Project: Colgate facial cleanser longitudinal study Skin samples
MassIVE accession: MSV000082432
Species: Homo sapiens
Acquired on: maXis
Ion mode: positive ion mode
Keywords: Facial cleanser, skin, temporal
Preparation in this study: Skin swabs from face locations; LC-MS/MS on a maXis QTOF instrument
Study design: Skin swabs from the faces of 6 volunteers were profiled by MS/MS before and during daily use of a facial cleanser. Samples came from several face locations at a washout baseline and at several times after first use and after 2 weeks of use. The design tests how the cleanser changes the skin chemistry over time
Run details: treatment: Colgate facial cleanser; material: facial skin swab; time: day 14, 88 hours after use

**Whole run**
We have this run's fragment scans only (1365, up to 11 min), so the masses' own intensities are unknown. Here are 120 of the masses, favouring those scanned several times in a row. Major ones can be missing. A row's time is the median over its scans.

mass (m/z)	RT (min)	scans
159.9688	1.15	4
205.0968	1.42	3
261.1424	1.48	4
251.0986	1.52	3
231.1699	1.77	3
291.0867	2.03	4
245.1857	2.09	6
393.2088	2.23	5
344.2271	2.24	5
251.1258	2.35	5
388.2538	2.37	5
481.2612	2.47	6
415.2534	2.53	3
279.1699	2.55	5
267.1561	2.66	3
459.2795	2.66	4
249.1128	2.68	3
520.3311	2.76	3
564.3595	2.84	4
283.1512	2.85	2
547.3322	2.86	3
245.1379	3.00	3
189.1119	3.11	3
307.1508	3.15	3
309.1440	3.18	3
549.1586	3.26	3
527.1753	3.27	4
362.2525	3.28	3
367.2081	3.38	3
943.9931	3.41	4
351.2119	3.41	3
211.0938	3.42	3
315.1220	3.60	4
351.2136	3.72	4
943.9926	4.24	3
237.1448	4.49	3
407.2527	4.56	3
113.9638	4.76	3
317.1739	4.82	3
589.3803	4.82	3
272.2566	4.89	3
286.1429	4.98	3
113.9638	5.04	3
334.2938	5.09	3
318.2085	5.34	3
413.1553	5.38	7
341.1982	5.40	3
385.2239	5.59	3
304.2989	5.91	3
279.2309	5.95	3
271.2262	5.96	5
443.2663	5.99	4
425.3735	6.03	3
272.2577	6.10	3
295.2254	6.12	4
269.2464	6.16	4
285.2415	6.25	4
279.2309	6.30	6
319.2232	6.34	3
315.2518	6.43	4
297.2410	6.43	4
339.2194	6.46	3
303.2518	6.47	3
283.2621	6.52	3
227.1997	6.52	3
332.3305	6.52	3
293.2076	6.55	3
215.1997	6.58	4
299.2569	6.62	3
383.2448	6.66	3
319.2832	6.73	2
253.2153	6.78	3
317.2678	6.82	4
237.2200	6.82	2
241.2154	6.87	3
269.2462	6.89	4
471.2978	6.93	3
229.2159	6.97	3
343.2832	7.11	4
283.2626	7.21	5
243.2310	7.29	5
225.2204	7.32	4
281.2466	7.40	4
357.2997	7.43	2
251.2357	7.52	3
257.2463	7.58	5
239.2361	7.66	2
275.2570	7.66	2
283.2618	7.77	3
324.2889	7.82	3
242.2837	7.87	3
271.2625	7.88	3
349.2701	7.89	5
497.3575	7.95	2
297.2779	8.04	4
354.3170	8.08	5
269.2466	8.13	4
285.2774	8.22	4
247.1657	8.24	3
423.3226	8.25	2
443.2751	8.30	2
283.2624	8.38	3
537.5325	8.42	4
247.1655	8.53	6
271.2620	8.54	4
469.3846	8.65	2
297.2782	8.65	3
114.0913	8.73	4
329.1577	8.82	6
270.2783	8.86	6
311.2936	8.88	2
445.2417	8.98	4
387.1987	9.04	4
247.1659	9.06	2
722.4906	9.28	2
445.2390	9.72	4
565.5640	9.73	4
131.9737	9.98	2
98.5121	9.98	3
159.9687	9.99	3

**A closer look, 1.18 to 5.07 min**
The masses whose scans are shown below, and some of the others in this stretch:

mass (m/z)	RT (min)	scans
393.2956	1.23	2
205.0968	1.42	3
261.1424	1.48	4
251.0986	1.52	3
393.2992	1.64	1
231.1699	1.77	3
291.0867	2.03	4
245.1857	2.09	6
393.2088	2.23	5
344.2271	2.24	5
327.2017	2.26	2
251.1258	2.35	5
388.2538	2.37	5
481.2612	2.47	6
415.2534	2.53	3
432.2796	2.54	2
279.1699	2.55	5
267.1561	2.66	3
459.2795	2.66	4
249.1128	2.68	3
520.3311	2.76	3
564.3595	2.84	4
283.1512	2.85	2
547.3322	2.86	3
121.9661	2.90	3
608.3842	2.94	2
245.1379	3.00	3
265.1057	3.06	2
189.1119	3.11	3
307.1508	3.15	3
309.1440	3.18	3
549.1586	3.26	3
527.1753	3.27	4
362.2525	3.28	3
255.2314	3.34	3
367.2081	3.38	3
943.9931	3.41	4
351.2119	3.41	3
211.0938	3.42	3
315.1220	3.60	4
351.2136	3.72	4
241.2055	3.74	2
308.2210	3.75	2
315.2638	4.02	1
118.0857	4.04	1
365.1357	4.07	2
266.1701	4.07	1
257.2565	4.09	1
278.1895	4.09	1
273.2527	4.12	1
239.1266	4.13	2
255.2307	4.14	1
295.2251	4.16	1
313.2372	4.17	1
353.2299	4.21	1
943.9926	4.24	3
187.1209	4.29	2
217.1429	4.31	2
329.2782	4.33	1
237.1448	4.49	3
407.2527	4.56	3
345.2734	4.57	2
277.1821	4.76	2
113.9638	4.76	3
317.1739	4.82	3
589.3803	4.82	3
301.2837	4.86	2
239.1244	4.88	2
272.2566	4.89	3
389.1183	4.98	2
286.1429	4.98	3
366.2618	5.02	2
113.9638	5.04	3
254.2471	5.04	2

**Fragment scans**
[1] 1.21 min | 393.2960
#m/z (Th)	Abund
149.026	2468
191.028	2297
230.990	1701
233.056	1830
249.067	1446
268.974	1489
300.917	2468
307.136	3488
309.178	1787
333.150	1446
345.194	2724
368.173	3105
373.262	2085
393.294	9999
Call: Best ion formula, uncertain: C22H42NaO4+. This ion alone may not settle the call. Much of the strong signal is not assigned to this ion.

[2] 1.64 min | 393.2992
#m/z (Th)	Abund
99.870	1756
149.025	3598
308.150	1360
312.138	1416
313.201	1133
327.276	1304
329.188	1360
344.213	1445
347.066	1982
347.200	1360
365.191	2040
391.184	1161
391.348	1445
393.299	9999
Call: Best ion formula, uncertain: C22H42NaO4+. This ion alone may not settle the call. Much of the strong signal is not assigned to this ion.

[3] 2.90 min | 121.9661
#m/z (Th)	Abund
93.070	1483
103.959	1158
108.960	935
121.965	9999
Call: Reads as inorganic or metal-containing ion. A better scan would help confirm this. (p = 0.76)

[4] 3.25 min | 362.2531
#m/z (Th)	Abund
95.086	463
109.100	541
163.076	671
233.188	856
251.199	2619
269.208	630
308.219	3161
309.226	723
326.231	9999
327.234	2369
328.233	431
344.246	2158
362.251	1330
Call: Ion C18H36NO6+, likely [M+H]+ of C18H35NO6; structure open. (p = 0.97). Likely class: Carboxylic acids and derivatives.
Possible structures for C18H35NO6 [M+H]+ (probability):
O=C(O)CNC(=O)CCCCCCCC(O)C(O)CCCCCCO (in silico), p=17%
none of these, p=83%
Assigned peaks:
362.251 = precursor
326.231 = C18H32NO4+
309.226 = C15H33O6+
251.199 = C16H27O2+
233.188 = C16H25O+
163.076 = C10H11O2+
109.100 = C8H13+
95.086 = C7H11+

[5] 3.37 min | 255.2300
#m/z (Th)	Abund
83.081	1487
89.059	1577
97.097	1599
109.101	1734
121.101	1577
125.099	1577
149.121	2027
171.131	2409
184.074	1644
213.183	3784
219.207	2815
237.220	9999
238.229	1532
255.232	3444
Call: Ion C16H31O2+, likely [M+H]+ of C16H30O2; structure open. (p = 0.90).
Assigned peaks:
255.232 = precursor
237.220 = C16H29O+
213.183 = C13H25O2+
121.101 = C9H13+
109.101 = C8H13+

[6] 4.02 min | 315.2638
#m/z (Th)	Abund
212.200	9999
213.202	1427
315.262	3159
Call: [M+H]+ of C17H34N2O3; best candidate, uncertain: 2-[3-(decanoylamino)propyl-dimethylazaniumyl]acetate, CCCCCCCCCC(=O)NCCC[N+](C)(C)CC(=O)[O-]. (p = 0.54).
Possible structures for C17H34N2O3 [M+H]+ (probability):
2-[3-(decanoylamino)propyl-dimethylazaniumyl]acetate, CCCCCCCCCC(=O)NCCC[N+](C)(C)CC(=O)[O-], p=54%
none of these, p=46%
Assigned peaks:
315.262 = precursor
212.200 = C13H26NO+

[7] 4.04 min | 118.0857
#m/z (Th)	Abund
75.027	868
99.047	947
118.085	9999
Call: Ion formula C5H12NO2+; adduct and structure open.

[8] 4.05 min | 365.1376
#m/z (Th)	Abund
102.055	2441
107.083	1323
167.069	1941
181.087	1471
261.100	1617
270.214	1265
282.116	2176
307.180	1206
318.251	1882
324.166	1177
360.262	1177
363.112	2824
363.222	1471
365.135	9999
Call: Ion formula C20H22NaO5+; adduct and structure open. This ion alone may not settle the call.

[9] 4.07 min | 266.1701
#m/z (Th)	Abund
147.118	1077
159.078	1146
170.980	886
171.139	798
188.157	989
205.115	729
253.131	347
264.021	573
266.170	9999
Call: Ion formula C13H25NNaO3+; adduct and structure open. This ion alone may not settle the call.

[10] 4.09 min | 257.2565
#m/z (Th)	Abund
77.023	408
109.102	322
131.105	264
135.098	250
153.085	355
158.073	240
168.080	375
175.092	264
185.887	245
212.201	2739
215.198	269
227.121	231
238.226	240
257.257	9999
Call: Best ion formula, uncertain: C15H33N2O+. A better scan would help confirm this. (p = 0.78).
Assigned peaks:
257.257 = precursor
212.201 = C13H26NO+

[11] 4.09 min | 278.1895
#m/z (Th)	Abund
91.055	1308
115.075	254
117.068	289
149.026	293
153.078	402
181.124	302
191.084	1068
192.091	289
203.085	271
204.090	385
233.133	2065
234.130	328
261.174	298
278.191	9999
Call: Ion formula C20H24N+; adduct and structure open.

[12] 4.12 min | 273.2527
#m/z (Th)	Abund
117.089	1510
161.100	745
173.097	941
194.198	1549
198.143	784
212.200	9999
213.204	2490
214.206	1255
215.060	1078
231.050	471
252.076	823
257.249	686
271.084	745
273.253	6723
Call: Best ion formula, uncertain: C15H33N2O2+. A better scan would help confirm this. (p = 0.81).
Assigned peaks:
273.253 = precursor
212.200 = C13H26NO+

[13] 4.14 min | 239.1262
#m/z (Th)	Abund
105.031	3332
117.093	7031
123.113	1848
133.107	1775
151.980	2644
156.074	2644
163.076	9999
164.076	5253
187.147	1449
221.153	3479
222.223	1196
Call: Ion formula C13H19O4+; adduct and structure open. A better scan would help confirm this. Much of the strong signal is not assigned to this ion.

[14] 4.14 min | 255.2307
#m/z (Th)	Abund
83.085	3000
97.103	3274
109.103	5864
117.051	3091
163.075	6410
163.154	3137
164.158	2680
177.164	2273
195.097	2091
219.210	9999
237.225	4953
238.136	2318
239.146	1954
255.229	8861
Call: Mass differences fit 2 H2O to 219.210. By mass alone: 83.085 C6H11+.

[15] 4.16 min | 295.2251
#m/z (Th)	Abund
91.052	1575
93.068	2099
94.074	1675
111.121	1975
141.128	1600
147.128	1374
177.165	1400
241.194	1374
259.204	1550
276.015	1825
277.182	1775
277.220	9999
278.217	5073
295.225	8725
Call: Best ion formula, uncertain: C18H31O3+. Much of the strong signal is not assigned to this ion.

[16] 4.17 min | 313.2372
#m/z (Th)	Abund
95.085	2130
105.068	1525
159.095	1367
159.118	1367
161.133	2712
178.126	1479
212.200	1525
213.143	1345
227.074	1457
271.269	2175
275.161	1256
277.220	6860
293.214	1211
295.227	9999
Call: Ion C18H33O4+, likely [M+H]+ of C18H32O4; structure open.

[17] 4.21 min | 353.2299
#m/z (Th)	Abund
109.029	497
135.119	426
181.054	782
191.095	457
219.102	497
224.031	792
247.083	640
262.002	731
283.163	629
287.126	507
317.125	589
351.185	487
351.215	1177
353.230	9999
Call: Best ion formula, uncertain: C20H33O5+. A better scan would help confirm this.

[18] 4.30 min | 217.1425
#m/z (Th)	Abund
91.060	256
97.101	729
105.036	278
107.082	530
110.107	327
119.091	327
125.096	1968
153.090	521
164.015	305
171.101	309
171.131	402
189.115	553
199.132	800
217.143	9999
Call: Ion C11H21O4+, likely [M+H]+ of C11H20O4; structure open. A better scan would help confirm this. (p = 0.86).
Possible structures for C11H20O4 [M+H]+ (probability):
azelaic acid monoethyl ester, CCOC(=O)CCCCCCCC(=O)O, p=33%
none of these, p=67%
Assigned peaks:
217.143 = precursor
199.132 = C11H19O3+
171.101 = C9H15O3+
153.090 = C9H13O2+
125.096 = C8H13O+
97.101 = C7H13+

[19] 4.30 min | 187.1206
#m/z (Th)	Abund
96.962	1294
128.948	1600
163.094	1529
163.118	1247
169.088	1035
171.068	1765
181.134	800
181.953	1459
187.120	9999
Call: Ion formula C10H16N2Na+; adduct and structure open. This ion alone may not settle the call.

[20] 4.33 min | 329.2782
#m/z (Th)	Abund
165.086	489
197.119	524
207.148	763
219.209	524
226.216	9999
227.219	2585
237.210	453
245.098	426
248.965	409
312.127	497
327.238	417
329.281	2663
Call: Ion C18H37N2O3+, likely [M+H]+ of C18H36N2O3; structure open. A better scan would help confirm this. (p = 0.75).
Assigned peaks:
329.281 = precursor
226.216 = C14H28NO+
219.209 = C16H27+

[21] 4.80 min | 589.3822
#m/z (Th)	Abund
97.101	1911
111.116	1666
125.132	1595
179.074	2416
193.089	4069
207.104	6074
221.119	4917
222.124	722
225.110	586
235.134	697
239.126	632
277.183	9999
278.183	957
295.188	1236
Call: Ion formula C28H61O8S2+; adduct and structure open. (p = 0.96).
Assigned peaks:
295.188 = C17H27O4+
277.183 = C14H29O3S+
239.126 = C13H19O4+
235.134 = C11H23O3S+
225.110 = C12H17O4+
221.119 = C10H21O3S+
207.104 = C9H19O3S+
193.089 = C8H17O3S+
179.074 = C7H15O3S+
125.132 = C9H17+
111.116 = C8H15+
97.101 = C7H13+

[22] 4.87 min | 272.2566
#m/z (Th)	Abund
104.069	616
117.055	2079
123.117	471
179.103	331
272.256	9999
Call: Best ion formula, uncertain: C16H34NO2+.

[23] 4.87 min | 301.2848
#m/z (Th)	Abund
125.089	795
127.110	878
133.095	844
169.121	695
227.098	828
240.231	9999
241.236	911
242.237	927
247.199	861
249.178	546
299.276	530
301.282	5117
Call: Ion C17H37N2O2+, likely [M+H]+ of C17H36N2O2; structure open. A better scan would help confirm this. (p = 0.90).
Possible structures for C17H36N2O2 [M+H]+ (probability):
lauramidopropyl dimethylamine oxide, CCCCCCCCCCCC(=O)NCCC[N+](C)(C)[O-], p=45%
none of these, p=55%
Assigned peaks:
301.282 = precursor
240.231 = C15H30NO+

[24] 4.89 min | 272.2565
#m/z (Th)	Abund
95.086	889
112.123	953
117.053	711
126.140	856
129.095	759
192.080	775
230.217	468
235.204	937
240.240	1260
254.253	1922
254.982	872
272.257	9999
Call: Ion formula C16H34NO2+; adduct and structure open. A better scan would help confirm this.

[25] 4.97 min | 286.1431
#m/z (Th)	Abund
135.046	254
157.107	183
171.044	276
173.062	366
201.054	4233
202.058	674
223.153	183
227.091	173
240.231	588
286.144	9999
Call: Ion formula C17H20NO3+; adduct and structure open. (p = 0.97). Likely class: Benzodioxoles. A better scan would help confirm this.
Assigned peaks:
286.144 = precursor
201.054 = C12H9O3+
171.044 = C11H7O2+

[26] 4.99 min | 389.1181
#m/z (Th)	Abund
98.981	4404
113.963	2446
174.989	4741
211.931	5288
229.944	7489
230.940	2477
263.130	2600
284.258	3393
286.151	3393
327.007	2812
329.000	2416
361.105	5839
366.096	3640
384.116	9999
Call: No confident match or formula.

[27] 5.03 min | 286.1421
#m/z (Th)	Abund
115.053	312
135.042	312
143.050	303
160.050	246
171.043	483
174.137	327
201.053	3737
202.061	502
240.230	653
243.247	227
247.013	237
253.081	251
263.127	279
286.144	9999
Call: Ion formula C17H20NO3+; adduct and structure open. A better scan would help confirm this. (p = 0.97).
Assigned peaks:
286.144 = precursor
201.053 = C12H9O3+
171.043 = C11H7O2+
143.050 = C10H7O+
115.053 = C9H7+

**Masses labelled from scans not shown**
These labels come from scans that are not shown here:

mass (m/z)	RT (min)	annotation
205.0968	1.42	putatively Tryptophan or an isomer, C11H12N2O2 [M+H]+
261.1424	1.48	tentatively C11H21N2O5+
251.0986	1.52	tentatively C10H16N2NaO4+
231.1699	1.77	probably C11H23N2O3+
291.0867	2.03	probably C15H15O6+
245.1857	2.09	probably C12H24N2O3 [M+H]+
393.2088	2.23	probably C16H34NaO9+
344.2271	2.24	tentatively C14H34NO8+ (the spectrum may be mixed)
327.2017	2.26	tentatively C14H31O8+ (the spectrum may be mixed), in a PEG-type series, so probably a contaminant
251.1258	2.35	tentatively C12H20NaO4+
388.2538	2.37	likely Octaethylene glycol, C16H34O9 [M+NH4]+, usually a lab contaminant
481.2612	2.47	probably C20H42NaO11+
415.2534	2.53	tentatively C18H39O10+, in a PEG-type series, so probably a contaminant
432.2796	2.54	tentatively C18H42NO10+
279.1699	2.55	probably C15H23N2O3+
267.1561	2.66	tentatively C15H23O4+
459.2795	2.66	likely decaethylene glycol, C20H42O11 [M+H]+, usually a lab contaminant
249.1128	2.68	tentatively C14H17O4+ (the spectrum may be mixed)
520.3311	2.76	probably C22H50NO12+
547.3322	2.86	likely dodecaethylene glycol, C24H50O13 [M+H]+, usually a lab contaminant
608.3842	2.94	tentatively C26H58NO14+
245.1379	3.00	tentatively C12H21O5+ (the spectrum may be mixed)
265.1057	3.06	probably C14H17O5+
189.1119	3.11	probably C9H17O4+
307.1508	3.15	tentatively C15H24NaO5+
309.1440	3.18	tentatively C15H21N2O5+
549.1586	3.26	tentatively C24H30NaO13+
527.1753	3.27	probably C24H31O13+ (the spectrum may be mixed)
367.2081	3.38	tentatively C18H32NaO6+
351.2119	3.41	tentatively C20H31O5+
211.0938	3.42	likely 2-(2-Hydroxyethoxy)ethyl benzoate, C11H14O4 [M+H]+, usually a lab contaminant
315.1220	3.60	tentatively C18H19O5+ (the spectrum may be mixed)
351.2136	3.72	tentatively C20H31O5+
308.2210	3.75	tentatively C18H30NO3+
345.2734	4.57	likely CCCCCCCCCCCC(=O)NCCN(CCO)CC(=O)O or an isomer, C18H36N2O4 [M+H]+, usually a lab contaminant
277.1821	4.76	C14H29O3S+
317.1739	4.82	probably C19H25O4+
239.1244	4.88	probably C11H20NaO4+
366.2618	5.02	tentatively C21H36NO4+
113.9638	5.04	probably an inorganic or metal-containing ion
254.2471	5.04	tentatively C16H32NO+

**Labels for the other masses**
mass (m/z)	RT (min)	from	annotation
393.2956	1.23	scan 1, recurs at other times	tentatively C22H42NaO4+ (the spectrum may be mixed) (perhaps background, or a peak's tail)
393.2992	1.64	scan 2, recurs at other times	tentatively C22H42NaO4+ (the spectrum may be mixed) (perhaps background, or a peak's tail)
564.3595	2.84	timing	probably [M+NH4]+ of the molecule that gives 547.3322 (likely dodecaethylene glycol), usually a lab contaminant
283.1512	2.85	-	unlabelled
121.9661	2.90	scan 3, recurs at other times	probably an inorganic or metal-containing ion (perhaps background, or a peak's tail)
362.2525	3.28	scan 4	probably C18H35NO6 [M+H]+
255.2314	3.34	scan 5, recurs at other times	probably C16H30O2 [M+H]+ (perhaps background, or a peak's tail)
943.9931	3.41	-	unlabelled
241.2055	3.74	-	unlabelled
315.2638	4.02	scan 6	tentatively 2-[3-(decanoylamino)propyl-dimethylazaniumyl]acetate, C17H34N2O3 [M+H]+, usually a lab contaminant
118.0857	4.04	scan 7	probably C5H12NO2+
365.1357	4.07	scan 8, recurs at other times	probably C20H22NaO5+ (perhaps background, or a peak's tail)
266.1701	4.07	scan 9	probably C13H25NNaO3+
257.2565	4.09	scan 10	tentatively C15H33N2O+
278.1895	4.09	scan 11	probably C20H24N+
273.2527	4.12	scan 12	tentatively C15H33N2O2+
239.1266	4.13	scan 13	probably C13H19O4+ (the spectrum may be mixed)
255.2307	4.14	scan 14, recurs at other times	unlabelled (perhaps background, or a peak's tail)
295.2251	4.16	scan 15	tentatively C18H31O3+ (the spectrum may be mixed)
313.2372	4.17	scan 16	probably C18H32O4 [M+H]+
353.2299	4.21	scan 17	tentatively C20H33O5+
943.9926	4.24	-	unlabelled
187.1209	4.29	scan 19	probably C10H16N2Na+
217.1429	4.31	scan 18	probably C11H20O4 [M+H]+
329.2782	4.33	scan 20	probably C18H36N2O3 [M+H]+
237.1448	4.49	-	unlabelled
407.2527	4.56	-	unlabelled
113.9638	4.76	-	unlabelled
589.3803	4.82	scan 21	C28H61O8S2+
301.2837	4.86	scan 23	probably C17H36N2O2 [M+H]+
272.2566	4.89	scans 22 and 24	tentatively C16H34NO2+
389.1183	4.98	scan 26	unlabelled
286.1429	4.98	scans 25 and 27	probably C17H20NO3+

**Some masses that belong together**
- At 2.86 min, 2 masses probably come from one molecule, likely dodecaethylene glycol (C24H50O13), usually a lab contaminant: 547.3322 [M+H]+ and 564.3595 [M+NH4]+.